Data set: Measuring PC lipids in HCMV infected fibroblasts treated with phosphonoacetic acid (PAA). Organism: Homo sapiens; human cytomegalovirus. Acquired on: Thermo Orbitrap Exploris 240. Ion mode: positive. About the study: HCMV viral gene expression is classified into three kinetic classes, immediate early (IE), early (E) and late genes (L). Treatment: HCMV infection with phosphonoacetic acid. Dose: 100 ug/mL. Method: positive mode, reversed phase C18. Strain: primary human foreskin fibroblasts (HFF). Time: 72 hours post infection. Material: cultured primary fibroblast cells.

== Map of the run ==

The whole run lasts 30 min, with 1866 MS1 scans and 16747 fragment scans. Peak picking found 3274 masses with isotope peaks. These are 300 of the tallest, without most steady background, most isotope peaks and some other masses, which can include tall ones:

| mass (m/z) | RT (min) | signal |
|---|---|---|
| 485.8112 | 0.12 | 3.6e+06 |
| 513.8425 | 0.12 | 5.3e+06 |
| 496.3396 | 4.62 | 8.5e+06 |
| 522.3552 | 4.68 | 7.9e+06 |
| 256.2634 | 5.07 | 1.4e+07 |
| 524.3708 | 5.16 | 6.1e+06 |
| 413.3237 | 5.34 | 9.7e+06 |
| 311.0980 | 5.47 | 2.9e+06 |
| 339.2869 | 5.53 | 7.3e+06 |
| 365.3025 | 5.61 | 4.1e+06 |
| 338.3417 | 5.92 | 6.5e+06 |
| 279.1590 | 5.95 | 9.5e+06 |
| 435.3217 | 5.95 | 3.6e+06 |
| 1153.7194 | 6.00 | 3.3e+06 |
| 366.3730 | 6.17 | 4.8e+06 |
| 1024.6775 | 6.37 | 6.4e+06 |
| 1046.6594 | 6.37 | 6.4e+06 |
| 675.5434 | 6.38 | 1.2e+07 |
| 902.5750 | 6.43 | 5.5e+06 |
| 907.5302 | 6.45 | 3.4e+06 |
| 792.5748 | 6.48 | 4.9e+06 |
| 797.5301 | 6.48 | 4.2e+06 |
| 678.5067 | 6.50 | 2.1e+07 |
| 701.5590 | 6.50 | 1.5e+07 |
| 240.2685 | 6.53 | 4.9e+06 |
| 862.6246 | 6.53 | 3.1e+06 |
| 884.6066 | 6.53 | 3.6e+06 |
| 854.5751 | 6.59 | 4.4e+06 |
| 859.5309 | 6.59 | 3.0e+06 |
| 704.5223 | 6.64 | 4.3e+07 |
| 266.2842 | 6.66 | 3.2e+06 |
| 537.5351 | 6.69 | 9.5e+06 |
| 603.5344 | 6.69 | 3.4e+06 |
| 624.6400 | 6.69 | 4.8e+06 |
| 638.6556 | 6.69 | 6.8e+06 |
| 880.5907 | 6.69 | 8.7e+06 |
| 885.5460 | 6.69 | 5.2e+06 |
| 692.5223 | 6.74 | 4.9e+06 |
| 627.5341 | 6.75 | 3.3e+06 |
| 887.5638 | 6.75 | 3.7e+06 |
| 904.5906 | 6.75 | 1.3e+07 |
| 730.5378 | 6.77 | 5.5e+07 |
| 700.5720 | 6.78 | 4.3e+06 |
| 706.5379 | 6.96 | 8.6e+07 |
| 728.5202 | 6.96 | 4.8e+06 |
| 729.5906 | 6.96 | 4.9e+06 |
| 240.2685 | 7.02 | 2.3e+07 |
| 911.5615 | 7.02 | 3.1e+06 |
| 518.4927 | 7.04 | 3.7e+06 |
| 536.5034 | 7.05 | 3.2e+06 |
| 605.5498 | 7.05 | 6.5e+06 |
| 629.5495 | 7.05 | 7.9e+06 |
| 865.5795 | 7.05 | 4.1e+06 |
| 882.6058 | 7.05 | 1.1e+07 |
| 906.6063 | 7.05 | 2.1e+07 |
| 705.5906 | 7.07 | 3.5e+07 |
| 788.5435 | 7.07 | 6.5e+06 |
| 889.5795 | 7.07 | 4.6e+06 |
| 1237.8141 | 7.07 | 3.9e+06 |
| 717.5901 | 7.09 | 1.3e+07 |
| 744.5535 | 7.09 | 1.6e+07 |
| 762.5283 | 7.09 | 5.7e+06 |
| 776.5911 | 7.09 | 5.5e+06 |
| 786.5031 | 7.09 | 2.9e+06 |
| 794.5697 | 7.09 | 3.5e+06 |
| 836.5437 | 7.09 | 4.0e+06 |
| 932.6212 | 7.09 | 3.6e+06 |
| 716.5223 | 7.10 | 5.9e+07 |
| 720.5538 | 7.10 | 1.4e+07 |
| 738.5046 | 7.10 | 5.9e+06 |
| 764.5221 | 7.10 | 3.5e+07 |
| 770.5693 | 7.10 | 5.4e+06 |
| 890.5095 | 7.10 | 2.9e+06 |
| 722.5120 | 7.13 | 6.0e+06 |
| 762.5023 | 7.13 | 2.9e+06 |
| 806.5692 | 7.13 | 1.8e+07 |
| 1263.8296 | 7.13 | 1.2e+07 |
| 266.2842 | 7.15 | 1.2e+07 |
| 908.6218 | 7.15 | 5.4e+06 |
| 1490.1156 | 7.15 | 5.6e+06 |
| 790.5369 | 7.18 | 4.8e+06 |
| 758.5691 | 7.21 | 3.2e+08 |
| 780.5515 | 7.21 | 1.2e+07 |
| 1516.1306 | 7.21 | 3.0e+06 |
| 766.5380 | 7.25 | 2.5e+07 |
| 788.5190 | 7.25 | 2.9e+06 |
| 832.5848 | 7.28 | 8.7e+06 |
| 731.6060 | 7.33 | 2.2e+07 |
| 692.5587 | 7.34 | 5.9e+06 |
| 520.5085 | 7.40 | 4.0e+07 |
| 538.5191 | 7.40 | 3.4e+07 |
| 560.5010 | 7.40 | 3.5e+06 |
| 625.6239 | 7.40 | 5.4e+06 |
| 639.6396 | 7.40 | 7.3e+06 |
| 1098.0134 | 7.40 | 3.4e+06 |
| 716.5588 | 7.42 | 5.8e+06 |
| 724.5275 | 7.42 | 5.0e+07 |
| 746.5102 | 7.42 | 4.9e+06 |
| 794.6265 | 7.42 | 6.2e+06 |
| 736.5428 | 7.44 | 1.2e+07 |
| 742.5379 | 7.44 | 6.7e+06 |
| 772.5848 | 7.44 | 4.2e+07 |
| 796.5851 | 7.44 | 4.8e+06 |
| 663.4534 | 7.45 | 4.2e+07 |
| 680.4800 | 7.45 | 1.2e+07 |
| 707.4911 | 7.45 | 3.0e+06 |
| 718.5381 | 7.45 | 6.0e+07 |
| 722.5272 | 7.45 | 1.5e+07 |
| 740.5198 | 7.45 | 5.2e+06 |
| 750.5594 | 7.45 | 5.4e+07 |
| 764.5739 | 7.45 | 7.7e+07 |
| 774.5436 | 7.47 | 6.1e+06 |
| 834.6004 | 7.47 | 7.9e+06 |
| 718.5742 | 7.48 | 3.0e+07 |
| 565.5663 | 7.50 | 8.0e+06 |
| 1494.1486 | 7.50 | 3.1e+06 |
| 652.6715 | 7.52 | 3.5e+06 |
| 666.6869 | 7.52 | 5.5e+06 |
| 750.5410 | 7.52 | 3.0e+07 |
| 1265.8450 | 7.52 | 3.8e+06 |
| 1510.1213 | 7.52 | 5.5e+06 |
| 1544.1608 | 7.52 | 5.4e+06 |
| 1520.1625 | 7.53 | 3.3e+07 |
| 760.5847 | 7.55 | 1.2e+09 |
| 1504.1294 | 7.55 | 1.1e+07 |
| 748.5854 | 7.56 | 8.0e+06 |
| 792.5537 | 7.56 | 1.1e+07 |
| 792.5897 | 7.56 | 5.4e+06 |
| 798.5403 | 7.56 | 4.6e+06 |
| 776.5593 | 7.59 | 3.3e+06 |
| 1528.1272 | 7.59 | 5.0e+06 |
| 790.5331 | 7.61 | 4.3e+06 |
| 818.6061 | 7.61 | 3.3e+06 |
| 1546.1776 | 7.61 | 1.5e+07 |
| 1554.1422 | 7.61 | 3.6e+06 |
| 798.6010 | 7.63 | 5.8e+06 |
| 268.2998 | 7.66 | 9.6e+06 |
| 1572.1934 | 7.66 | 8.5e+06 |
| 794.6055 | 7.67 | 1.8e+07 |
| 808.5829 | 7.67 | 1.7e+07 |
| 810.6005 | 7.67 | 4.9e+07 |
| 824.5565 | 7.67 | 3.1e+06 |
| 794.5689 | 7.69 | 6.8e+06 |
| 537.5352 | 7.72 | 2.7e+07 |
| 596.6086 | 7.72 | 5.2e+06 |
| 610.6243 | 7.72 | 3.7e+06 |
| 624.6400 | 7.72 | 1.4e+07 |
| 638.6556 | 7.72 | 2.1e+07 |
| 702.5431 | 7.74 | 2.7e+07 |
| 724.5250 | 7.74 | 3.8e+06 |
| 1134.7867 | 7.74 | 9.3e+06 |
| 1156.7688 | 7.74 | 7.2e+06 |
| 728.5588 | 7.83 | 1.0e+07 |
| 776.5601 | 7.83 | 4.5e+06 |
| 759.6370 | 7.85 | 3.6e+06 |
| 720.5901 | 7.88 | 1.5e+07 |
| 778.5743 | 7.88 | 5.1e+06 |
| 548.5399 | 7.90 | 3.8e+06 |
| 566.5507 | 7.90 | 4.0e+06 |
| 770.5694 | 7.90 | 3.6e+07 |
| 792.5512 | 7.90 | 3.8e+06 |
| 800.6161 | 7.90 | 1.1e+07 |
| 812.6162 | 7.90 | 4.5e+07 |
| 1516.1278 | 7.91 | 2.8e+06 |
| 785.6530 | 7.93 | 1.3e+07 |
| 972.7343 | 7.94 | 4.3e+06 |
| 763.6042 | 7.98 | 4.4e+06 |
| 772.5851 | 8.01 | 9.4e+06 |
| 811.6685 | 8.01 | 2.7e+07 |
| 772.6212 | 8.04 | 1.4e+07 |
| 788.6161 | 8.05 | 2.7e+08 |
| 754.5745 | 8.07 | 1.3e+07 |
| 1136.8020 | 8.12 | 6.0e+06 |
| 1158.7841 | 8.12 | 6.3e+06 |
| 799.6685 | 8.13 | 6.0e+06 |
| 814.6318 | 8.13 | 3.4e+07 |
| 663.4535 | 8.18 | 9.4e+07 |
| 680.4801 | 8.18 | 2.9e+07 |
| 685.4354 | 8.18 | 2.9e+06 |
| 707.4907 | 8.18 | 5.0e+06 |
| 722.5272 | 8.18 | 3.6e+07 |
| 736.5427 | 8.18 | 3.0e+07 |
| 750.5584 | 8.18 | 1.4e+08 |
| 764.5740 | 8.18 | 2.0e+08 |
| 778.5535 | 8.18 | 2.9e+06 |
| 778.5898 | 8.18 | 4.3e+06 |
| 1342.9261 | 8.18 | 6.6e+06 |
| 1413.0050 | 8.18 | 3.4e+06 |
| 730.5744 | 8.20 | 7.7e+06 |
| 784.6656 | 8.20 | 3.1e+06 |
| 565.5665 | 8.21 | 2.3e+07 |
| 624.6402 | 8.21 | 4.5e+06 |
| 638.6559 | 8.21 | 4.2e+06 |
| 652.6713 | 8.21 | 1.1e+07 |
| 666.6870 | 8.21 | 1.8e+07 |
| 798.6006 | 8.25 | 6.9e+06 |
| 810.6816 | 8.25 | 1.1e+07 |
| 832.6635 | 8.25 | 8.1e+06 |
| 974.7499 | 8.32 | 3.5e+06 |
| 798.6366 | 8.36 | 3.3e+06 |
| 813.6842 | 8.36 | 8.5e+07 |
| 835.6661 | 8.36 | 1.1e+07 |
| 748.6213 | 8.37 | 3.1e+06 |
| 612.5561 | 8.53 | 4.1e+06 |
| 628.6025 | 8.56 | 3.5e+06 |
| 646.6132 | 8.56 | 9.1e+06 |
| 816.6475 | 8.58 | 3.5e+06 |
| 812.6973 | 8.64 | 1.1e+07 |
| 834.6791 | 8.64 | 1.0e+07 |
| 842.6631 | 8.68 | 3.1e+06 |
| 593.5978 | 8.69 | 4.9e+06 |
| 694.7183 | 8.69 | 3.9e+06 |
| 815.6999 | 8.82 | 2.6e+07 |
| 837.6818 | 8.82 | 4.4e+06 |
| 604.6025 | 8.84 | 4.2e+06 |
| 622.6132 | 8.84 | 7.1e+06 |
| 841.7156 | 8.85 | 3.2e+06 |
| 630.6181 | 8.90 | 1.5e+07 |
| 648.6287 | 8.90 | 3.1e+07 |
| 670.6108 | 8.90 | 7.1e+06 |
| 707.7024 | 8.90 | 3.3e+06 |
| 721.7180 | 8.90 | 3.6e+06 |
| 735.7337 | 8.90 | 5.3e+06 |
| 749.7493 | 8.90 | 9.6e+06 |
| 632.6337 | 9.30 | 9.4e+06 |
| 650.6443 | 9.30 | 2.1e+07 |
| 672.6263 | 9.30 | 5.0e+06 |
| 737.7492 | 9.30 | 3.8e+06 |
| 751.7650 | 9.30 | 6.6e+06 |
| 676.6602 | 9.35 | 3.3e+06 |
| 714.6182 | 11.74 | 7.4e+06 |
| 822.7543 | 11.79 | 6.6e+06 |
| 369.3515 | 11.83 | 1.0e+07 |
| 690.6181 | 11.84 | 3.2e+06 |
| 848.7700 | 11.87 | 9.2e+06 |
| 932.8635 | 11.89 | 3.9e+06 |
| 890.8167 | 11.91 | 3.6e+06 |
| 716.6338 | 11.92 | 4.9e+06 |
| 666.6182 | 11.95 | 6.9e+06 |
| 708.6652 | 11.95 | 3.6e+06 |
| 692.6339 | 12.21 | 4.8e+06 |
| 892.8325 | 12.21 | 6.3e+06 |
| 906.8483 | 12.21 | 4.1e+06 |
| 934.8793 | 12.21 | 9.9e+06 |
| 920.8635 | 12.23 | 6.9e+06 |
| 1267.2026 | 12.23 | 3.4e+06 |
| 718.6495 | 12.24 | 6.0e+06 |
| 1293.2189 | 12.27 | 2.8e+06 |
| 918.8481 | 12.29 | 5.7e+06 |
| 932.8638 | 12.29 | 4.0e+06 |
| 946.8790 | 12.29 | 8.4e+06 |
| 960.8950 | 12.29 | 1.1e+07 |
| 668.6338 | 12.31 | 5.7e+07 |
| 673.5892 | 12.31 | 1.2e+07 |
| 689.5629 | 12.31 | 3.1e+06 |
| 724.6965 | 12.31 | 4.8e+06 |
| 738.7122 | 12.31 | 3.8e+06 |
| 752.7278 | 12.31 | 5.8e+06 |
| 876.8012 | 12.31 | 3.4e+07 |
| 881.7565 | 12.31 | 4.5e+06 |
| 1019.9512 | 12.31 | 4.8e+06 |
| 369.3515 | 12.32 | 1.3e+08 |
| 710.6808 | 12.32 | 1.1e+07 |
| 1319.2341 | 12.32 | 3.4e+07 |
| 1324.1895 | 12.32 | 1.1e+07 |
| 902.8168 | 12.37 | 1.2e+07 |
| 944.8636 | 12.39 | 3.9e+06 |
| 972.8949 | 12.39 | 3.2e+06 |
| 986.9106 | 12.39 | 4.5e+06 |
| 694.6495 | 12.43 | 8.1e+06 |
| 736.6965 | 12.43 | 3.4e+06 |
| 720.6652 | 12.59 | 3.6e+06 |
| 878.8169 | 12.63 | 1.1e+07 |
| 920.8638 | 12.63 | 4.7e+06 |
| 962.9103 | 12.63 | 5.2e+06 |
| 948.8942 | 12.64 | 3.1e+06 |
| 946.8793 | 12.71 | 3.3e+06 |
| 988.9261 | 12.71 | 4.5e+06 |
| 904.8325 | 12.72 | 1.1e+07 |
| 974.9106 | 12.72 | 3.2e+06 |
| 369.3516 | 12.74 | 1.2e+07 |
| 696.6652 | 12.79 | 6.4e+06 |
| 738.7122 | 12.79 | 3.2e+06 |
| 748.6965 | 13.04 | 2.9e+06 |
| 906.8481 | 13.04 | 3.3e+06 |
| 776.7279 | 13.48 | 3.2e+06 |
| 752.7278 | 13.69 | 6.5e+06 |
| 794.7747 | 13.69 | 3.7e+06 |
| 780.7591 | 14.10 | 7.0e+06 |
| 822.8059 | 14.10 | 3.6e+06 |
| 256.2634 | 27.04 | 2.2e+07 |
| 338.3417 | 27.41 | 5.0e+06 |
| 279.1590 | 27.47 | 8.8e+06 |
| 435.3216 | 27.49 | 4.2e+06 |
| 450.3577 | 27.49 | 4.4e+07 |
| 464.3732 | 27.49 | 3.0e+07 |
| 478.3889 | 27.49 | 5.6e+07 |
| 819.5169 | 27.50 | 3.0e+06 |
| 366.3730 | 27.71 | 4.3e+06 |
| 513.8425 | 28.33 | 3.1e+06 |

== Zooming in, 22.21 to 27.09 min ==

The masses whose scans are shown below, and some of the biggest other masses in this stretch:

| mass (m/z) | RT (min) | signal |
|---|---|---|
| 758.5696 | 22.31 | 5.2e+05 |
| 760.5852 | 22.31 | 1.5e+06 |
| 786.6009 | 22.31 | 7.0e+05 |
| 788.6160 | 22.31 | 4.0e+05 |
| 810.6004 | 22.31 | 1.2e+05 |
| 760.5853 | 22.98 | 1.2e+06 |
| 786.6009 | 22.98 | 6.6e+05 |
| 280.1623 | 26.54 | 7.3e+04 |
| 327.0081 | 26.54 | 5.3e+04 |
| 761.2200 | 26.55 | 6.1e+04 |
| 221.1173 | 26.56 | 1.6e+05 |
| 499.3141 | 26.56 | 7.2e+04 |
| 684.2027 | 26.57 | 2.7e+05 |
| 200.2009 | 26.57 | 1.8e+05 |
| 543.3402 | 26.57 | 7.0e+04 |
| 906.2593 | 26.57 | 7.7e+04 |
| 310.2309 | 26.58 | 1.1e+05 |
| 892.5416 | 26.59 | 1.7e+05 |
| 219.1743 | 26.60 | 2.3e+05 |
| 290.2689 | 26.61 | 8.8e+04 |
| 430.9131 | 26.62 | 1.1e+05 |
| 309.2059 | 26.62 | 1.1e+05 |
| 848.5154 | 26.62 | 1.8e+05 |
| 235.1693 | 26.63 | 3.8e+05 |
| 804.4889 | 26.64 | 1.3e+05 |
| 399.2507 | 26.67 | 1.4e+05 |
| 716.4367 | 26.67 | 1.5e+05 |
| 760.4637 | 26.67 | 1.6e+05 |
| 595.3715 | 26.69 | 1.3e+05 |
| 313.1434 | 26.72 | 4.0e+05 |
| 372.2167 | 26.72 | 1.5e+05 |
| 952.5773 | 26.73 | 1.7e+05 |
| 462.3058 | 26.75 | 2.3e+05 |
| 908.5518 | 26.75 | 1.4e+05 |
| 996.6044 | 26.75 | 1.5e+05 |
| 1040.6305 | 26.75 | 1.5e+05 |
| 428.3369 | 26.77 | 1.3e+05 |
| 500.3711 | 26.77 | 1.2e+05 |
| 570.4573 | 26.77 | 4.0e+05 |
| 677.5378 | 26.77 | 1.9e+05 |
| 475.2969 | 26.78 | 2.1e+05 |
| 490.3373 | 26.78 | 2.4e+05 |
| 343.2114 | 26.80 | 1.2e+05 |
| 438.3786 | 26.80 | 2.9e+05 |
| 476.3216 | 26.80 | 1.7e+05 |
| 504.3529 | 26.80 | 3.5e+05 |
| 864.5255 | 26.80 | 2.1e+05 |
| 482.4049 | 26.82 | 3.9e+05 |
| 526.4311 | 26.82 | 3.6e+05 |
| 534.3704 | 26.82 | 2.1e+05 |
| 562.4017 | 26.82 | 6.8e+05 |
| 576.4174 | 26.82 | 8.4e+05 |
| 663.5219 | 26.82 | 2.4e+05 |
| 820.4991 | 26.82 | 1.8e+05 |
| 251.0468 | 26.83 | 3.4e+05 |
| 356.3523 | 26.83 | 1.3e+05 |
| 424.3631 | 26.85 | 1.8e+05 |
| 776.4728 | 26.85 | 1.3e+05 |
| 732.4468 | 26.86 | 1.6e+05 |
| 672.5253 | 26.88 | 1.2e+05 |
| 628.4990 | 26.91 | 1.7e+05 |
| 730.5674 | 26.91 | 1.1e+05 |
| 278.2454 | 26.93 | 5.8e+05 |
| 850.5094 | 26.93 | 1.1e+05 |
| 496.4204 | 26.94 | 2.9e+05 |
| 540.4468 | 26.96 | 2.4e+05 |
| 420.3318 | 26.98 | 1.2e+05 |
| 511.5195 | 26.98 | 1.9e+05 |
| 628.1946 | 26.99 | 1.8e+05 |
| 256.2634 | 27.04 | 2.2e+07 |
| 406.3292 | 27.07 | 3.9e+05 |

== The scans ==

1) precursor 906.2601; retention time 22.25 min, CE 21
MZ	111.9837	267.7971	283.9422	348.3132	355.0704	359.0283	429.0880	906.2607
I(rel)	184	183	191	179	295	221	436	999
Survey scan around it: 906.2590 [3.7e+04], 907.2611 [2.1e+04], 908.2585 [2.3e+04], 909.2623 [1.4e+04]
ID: Reads as siloxane background ion. A better scan would help confirm this. Estimated probability 0.93.

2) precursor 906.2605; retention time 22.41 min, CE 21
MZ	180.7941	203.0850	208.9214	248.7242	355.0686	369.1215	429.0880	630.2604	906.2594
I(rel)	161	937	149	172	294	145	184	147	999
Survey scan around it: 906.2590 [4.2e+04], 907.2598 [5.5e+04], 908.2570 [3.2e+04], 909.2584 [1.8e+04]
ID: Reads as siloxane background ion. Estimated probability 0.95.

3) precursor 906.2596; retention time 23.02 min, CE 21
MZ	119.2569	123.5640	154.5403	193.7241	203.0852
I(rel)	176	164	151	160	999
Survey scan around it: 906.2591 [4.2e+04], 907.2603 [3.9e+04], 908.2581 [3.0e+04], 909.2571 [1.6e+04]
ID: Reads as siloxane background ion. A better scan would help confirm this. Estimated probability 0.93.

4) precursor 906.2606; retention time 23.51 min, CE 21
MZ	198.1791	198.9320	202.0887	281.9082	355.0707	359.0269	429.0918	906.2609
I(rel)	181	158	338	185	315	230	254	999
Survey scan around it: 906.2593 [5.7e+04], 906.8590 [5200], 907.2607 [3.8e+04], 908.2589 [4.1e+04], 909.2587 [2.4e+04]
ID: Reads as siloxane background ion. A better scan would help confirm this. Estimated probability 0.93.

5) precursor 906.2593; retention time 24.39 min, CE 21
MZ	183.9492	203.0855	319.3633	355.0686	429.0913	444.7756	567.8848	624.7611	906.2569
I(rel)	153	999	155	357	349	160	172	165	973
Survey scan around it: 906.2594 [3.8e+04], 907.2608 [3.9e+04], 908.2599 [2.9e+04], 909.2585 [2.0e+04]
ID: Reads as siloxane background ion. Estimated probability 0.95.

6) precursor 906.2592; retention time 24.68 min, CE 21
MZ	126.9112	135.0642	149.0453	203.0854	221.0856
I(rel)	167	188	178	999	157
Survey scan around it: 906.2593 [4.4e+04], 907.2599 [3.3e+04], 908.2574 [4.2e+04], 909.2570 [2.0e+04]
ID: Reads as siloxane background ion. A better scan would help confirm this. Estimated probability 0.93.

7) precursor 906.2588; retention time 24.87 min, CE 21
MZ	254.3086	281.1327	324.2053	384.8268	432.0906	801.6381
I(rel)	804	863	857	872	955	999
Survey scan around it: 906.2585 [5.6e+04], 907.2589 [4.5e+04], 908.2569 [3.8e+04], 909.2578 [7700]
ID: Reads as siloxane background ion. A better scan would help confirm this. Estimated probability 0.93.

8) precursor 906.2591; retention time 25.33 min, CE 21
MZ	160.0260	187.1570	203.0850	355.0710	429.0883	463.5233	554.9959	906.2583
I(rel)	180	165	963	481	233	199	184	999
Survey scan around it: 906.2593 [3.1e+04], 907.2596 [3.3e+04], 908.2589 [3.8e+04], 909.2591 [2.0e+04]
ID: Reads as siloxane background ion. Estimated probability 0.95.

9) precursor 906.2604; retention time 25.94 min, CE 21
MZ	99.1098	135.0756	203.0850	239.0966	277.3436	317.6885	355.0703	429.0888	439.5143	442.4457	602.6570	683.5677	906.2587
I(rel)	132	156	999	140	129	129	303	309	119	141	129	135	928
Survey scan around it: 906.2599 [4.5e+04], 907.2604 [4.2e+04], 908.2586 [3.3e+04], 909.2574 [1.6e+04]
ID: Reads as siloxane background ion. A better scan would help confirm this. Estimated probability 0.93.

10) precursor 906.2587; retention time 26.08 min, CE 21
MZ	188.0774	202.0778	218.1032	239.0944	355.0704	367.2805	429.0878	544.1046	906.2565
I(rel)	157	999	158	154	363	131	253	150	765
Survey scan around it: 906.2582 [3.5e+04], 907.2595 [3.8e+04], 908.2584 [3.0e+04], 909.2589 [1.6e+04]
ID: Reads as siloxane background ion. Estimated probability 0.95.

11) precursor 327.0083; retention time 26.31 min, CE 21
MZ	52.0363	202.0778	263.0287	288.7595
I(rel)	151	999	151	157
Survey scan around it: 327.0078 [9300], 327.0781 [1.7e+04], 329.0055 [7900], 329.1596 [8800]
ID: Tentative composition C9H19Cl3O4P+. A better scan would help confirm this. Much of the strong signal is not assigned to this ion. The spectrum may be mixed.

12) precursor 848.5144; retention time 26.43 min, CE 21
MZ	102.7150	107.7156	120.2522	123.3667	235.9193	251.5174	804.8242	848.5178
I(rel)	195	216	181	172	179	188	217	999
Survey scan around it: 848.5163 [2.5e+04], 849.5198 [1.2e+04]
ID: Tentative composition C46H74NO13+. A better scan would help confirm this. Much of the strong signal is not assigned to this ion.

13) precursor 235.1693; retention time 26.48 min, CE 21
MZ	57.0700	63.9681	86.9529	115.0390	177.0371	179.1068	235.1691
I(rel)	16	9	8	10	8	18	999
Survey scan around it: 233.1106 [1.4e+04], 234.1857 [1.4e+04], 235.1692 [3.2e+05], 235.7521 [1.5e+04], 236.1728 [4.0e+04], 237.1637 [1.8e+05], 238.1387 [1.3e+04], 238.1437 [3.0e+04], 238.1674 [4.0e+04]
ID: [M+H]+ of C15H22O2; a weak lead is 3,5-Ditert-butyl-4-hydroxybenzaldehyde, CC(C)(C)c1cc(C=O)cc(C(C)(C)C)c1O or something close to it.

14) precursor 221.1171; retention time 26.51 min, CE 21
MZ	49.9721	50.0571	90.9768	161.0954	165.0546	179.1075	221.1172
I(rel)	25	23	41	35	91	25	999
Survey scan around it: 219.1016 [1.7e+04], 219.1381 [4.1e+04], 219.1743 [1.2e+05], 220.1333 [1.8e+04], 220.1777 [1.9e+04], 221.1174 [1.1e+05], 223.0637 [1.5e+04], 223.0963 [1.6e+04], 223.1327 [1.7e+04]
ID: Ion formula C13H17O3+; adduct and structure open. Estimated probability 1.00.
Fragment ions: 161.0954 = C11H13O+ loss of C2H4O2 | 165.0546 = C9H9O3+ loss of C4H8 | 179.1075 = C11H15O2+ loss of C2H2O | 221.1172 = C13H17O3+ (precursor)

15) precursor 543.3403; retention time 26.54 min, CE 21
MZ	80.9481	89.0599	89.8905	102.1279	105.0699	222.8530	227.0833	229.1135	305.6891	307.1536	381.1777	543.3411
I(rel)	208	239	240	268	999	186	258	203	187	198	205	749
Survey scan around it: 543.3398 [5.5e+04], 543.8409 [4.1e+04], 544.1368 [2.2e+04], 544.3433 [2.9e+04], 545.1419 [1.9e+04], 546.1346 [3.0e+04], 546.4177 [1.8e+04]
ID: Unassigned.

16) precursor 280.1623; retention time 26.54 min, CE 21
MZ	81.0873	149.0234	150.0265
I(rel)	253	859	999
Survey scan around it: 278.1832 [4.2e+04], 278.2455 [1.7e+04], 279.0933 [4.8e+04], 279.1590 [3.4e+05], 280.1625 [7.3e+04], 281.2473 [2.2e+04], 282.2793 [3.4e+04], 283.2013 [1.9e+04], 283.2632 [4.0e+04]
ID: Ion formula C16H23O4+; adduct and structure open. What was isolated is the M+1 isotope of that ion.

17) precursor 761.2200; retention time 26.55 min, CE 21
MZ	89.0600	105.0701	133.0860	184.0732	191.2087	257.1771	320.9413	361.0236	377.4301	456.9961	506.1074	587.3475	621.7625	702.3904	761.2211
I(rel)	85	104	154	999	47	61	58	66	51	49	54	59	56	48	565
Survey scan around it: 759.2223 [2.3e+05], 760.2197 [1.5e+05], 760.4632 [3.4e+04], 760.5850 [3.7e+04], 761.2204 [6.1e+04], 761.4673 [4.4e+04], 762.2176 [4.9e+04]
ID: Unknown. The spectrum may be mixed.

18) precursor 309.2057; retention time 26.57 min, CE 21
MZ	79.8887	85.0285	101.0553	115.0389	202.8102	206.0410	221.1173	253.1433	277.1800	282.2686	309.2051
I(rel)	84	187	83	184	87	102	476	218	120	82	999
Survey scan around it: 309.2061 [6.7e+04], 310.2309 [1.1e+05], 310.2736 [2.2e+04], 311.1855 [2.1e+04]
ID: Likely formula C18H28O4 ([M+H]+, ion C18H29O4+). Estimated probability 0.73.
Fragment ions: 85.0285 = C4H5O2+ | 115.0389 = C5H7O3+ loss of C13H22O | 221.1173 = C13H17O3+ loss of C5H12O | 253.1433 = C14H21O4+ loss of C4H8 | 277.1800 = C17H25O3+ loss of CH4O | 309.2051 = C18H29O4+ (precursor)

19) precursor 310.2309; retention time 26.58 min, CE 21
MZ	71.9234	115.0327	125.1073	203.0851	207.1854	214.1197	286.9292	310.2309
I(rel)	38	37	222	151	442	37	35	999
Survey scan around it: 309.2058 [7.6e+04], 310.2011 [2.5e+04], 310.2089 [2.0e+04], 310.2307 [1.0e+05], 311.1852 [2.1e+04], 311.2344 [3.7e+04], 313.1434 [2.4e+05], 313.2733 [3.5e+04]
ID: [M+H]+ of C17H31N3S; best candidate, uncertain: N,N'-dicyclohexylthiomorpholine-4-carboximidamide, C1CCC(N=C(NC2CCCCC2)N2CCSCC2)CC1. A better scan would help confirm this. Estimated probability 0.52.
Fragment ions: 115.0327 = C4H7N2S+ loss of C13H25N | 125.1073 = C7H13N2+ loss of C10H19NS | 207.1854 = C13H23N2+ loss of C4H9NS | 310.2309 = C17H32N3S+ (precursor)
Chance of each structure for C17H31N3S [M+H]+: N,N'-dicyclohexylthiomorpholine-4-carboximidamide, C1CCC(N=C(NC2CCCCC2)N2CCSCC2)CC1 (52%) | none of these (48%)

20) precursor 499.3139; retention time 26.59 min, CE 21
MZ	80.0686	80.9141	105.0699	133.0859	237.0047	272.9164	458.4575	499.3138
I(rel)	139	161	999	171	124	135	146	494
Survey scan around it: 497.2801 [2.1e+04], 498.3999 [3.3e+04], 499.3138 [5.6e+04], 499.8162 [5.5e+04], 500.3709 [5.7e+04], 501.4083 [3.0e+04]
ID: Not annotated.

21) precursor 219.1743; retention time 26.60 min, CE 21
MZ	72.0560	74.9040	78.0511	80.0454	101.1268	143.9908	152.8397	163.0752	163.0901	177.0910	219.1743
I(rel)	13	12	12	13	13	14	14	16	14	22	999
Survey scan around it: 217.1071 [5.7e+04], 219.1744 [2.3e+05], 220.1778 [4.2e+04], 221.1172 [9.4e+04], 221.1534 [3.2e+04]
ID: Tentative composition C15H23O+. A better scan would help confirm this.

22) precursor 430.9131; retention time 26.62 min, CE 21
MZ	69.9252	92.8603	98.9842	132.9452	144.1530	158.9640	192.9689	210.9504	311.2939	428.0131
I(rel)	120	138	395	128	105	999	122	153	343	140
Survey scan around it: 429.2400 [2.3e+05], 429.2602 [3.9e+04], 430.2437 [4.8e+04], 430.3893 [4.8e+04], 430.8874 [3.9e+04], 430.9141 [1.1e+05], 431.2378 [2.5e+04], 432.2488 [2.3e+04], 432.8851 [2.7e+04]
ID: Reads as salt cluster ion. Estimated probability 0.80. The spectrum may be mixed.

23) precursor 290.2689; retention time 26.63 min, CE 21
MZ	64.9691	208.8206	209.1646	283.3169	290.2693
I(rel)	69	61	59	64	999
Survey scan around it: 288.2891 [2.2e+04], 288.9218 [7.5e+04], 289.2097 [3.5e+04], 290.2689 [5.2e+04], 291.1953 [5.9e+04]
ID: Tentative composition C16H36NO3+.

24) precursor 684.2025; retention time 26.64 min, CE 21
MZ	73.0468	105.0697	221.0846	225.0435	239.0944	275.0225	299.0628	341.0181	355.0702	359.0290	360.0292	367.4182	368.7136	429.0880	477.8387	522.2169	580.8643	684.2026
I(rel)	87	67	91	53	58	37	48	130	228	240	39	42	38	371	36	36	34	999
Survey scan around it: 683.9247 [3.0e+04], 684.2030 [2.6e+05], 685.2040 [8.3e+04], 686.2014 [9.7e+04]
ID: Reads as siloxane background ion. Estimated probability 0.95.

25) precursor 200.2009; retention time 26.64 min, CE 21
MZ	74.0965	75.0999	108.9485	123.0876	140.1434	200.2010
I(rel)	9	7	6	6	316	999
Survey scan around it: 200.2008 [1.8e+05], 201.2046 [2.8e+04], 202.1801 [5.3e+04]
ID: Likely formula C12H25NO ([M+H]+, ion C12H26NO+). Estimated probability 0.81.
Fragment ions: 140.1434 = C9H18N+ loss of C3H8O | 200.2010 = C12H26NO+ (precursor)

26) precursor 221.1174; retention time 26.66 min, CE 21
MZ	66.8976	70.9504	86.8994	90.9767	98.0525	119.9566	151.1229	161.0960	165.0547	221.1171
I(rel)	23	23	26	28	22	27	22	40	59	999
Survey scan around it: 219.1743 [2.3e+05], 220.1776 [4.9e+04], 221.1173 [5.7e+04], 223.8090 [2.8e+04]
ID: Tentative composition C13H17O3+.

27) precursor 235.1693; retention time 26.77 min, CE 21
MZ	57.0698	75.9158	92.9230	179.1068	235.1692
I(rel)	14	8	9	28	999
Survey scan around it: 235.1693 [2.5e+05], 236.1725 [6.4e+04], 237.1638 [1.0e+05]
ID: Likely formula C15H22O2 ([M+H]+, ion C15H23O2+). Estimated probability 0.78.
Fragment ions: 57.0698 = C4H9+ loss of C11H14O2 | 179.1068 = C11H15O2+ loss of C4H8 | 235.1692 = C15H23O2+ (precursor)

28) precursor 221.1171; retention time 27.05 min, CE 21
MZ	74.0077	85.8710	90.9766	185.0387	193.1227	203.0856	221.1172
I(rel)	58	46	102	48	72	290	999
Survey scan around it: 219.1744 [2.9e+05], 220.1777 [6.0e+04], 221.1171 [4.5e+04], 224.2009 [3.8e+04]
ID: Ion formula C13H17O3+; adduct and structure open. Possibly formed in the source.

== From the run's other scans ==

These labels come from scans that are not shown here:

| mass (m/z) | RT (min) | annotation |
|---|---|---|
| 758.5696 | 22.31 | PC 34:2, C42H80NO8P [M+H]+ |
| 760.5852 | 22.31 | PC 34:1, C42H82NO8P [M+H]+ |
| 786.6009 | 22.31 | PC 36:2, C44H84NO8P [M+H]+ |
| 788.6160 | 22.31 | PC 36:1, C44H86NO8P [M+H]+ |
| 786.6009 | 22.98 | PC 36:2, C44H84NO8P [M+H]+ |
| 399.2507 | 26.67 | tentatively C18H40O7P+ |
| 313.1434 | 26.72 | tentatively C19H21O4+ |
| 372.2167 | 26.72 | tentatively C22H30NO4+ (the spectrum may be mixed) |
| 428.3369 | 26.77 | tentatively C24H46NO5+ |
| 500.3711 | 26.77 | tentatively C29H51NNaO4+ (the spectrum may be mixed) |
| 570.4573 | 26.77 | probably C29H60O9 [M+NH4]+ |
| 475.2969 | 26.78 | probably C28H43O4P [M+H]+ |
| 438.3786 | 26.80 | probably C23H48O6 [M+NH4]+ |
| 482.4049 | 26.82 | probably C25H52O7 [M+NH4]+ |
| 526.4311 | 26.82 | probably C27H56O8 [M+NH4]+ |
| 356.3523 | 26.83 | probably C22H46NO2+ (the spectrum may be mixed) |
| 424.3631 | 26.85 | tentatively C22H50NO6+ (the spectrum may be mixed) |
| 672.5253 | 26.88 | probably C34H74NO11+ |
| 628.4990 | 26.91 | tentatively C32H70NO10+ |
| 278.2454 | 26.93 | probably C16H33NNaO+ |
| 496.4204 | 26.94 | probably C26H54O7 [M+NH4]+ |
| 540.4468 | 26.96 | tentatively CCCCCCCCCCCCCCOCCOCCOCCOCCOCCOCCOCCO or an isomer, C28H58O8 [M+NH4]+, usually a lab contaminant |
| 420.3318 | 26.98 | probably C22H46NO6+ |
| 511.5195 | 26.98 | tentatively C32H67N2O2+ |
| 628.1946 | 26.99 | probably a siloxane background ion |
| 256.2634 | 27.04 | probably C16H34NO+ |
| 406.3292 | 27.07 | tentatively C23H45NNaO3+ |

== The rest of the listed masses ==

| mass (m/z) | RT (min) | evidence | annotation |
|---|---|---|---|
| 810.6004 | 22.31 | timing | probably [M+Na]+ of the molecule that gives 788.6160 (PC 36:1) |
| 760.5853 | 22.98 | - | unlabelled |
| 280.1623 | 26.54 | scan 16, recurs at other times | perhaps an isotope peak of C16H23O4+ (perhaps background, or a peak's tail) |
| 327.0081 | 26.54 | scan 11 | tentatively C9H19Cl3O4P+ (the spectrum may be mixed) |
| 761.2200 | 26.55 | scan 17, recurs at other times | unlabelled (perhaps background, or a peak's tail) |
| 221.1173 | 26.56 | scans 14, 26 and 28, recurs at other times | C13H17O3+ (perhaps background, or a peak's tail) |
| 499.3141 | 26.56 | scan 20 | unlabelled |
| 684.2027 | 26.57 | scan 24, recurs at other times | probably a siloxane background ion (perhaps background, or a peak's tail) |
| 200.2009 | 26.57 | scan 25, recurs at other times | probably C12H25NO [M+H]+ (perhaps background, or a peak's tail) |
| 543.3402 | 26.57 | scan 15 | unlabelled |
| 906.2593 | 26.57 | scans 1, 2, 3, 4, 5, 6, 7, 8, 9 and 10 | probably a siloxane background ion |
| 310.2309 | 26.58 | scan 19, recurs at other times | tentatively N,N'-dicyclohexylthiomorpholine-4-carboximidamide, C17H31N3S [M+H]+ (perhaps background, or a peak's tail) |
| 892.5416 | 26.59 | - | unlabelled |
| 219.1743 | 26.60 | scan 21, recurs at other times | tentatively C15H23O+ (perhaps background, or a peak's tail) |
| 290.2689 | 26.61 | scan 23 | tentatively C16H36NO3+ |
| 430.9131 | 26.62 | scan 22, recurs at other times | probably a salt cluster ion (perhaps background, or a peak's tail) |
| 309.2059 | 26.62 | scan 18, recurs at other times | probably C18H28O4 [M+H]+ (perhaps background, or a peak's tail) |
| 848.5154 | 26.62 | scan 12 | tentatively C46H74NO13+ (the spectrum may be mixed) |
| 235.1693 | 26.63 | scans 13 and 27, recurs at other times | tentatively 3,5-Ditert-butyl-4-hydroxybenzaldehyde or an isomer, C15H22O2 [M+H]+, usually a lab contaminant (perhaps background, or a peak's tail) |
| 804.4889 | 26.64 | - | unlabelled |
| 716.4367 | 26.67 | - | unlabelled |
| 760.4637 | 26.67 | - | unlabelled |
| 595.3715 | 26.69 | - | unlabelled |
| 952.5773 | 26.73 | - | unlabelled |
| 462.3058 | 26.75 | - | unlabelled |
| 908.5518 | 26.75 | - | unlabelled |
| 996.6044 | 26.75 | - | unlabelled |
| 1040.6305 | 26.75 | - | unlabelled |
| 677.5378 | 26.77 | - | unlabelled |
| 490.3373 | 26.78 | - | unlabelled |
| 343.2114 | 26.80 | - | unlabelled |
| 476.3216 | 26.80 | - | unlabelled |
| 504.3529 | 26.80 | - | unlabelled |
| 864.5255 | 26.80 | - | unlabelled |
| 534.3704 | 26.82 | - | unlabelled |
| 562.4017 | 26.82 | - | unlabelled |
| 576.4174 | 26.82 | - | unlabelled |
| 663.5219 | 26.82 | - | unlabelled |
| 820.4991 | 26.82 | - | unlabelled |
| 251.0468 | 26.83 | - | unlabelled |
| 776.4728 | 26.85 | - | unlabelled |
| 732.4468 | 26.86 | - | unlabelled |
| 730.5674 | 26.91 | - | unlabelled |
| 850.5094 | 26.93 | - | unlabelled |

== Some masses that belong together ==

- At 22.31 min, 2 masses probably come from one molecule, PC 36:1 (C44H86NO8P): 788.6160 [M+H]+ and 810.6004 [M+Na]+.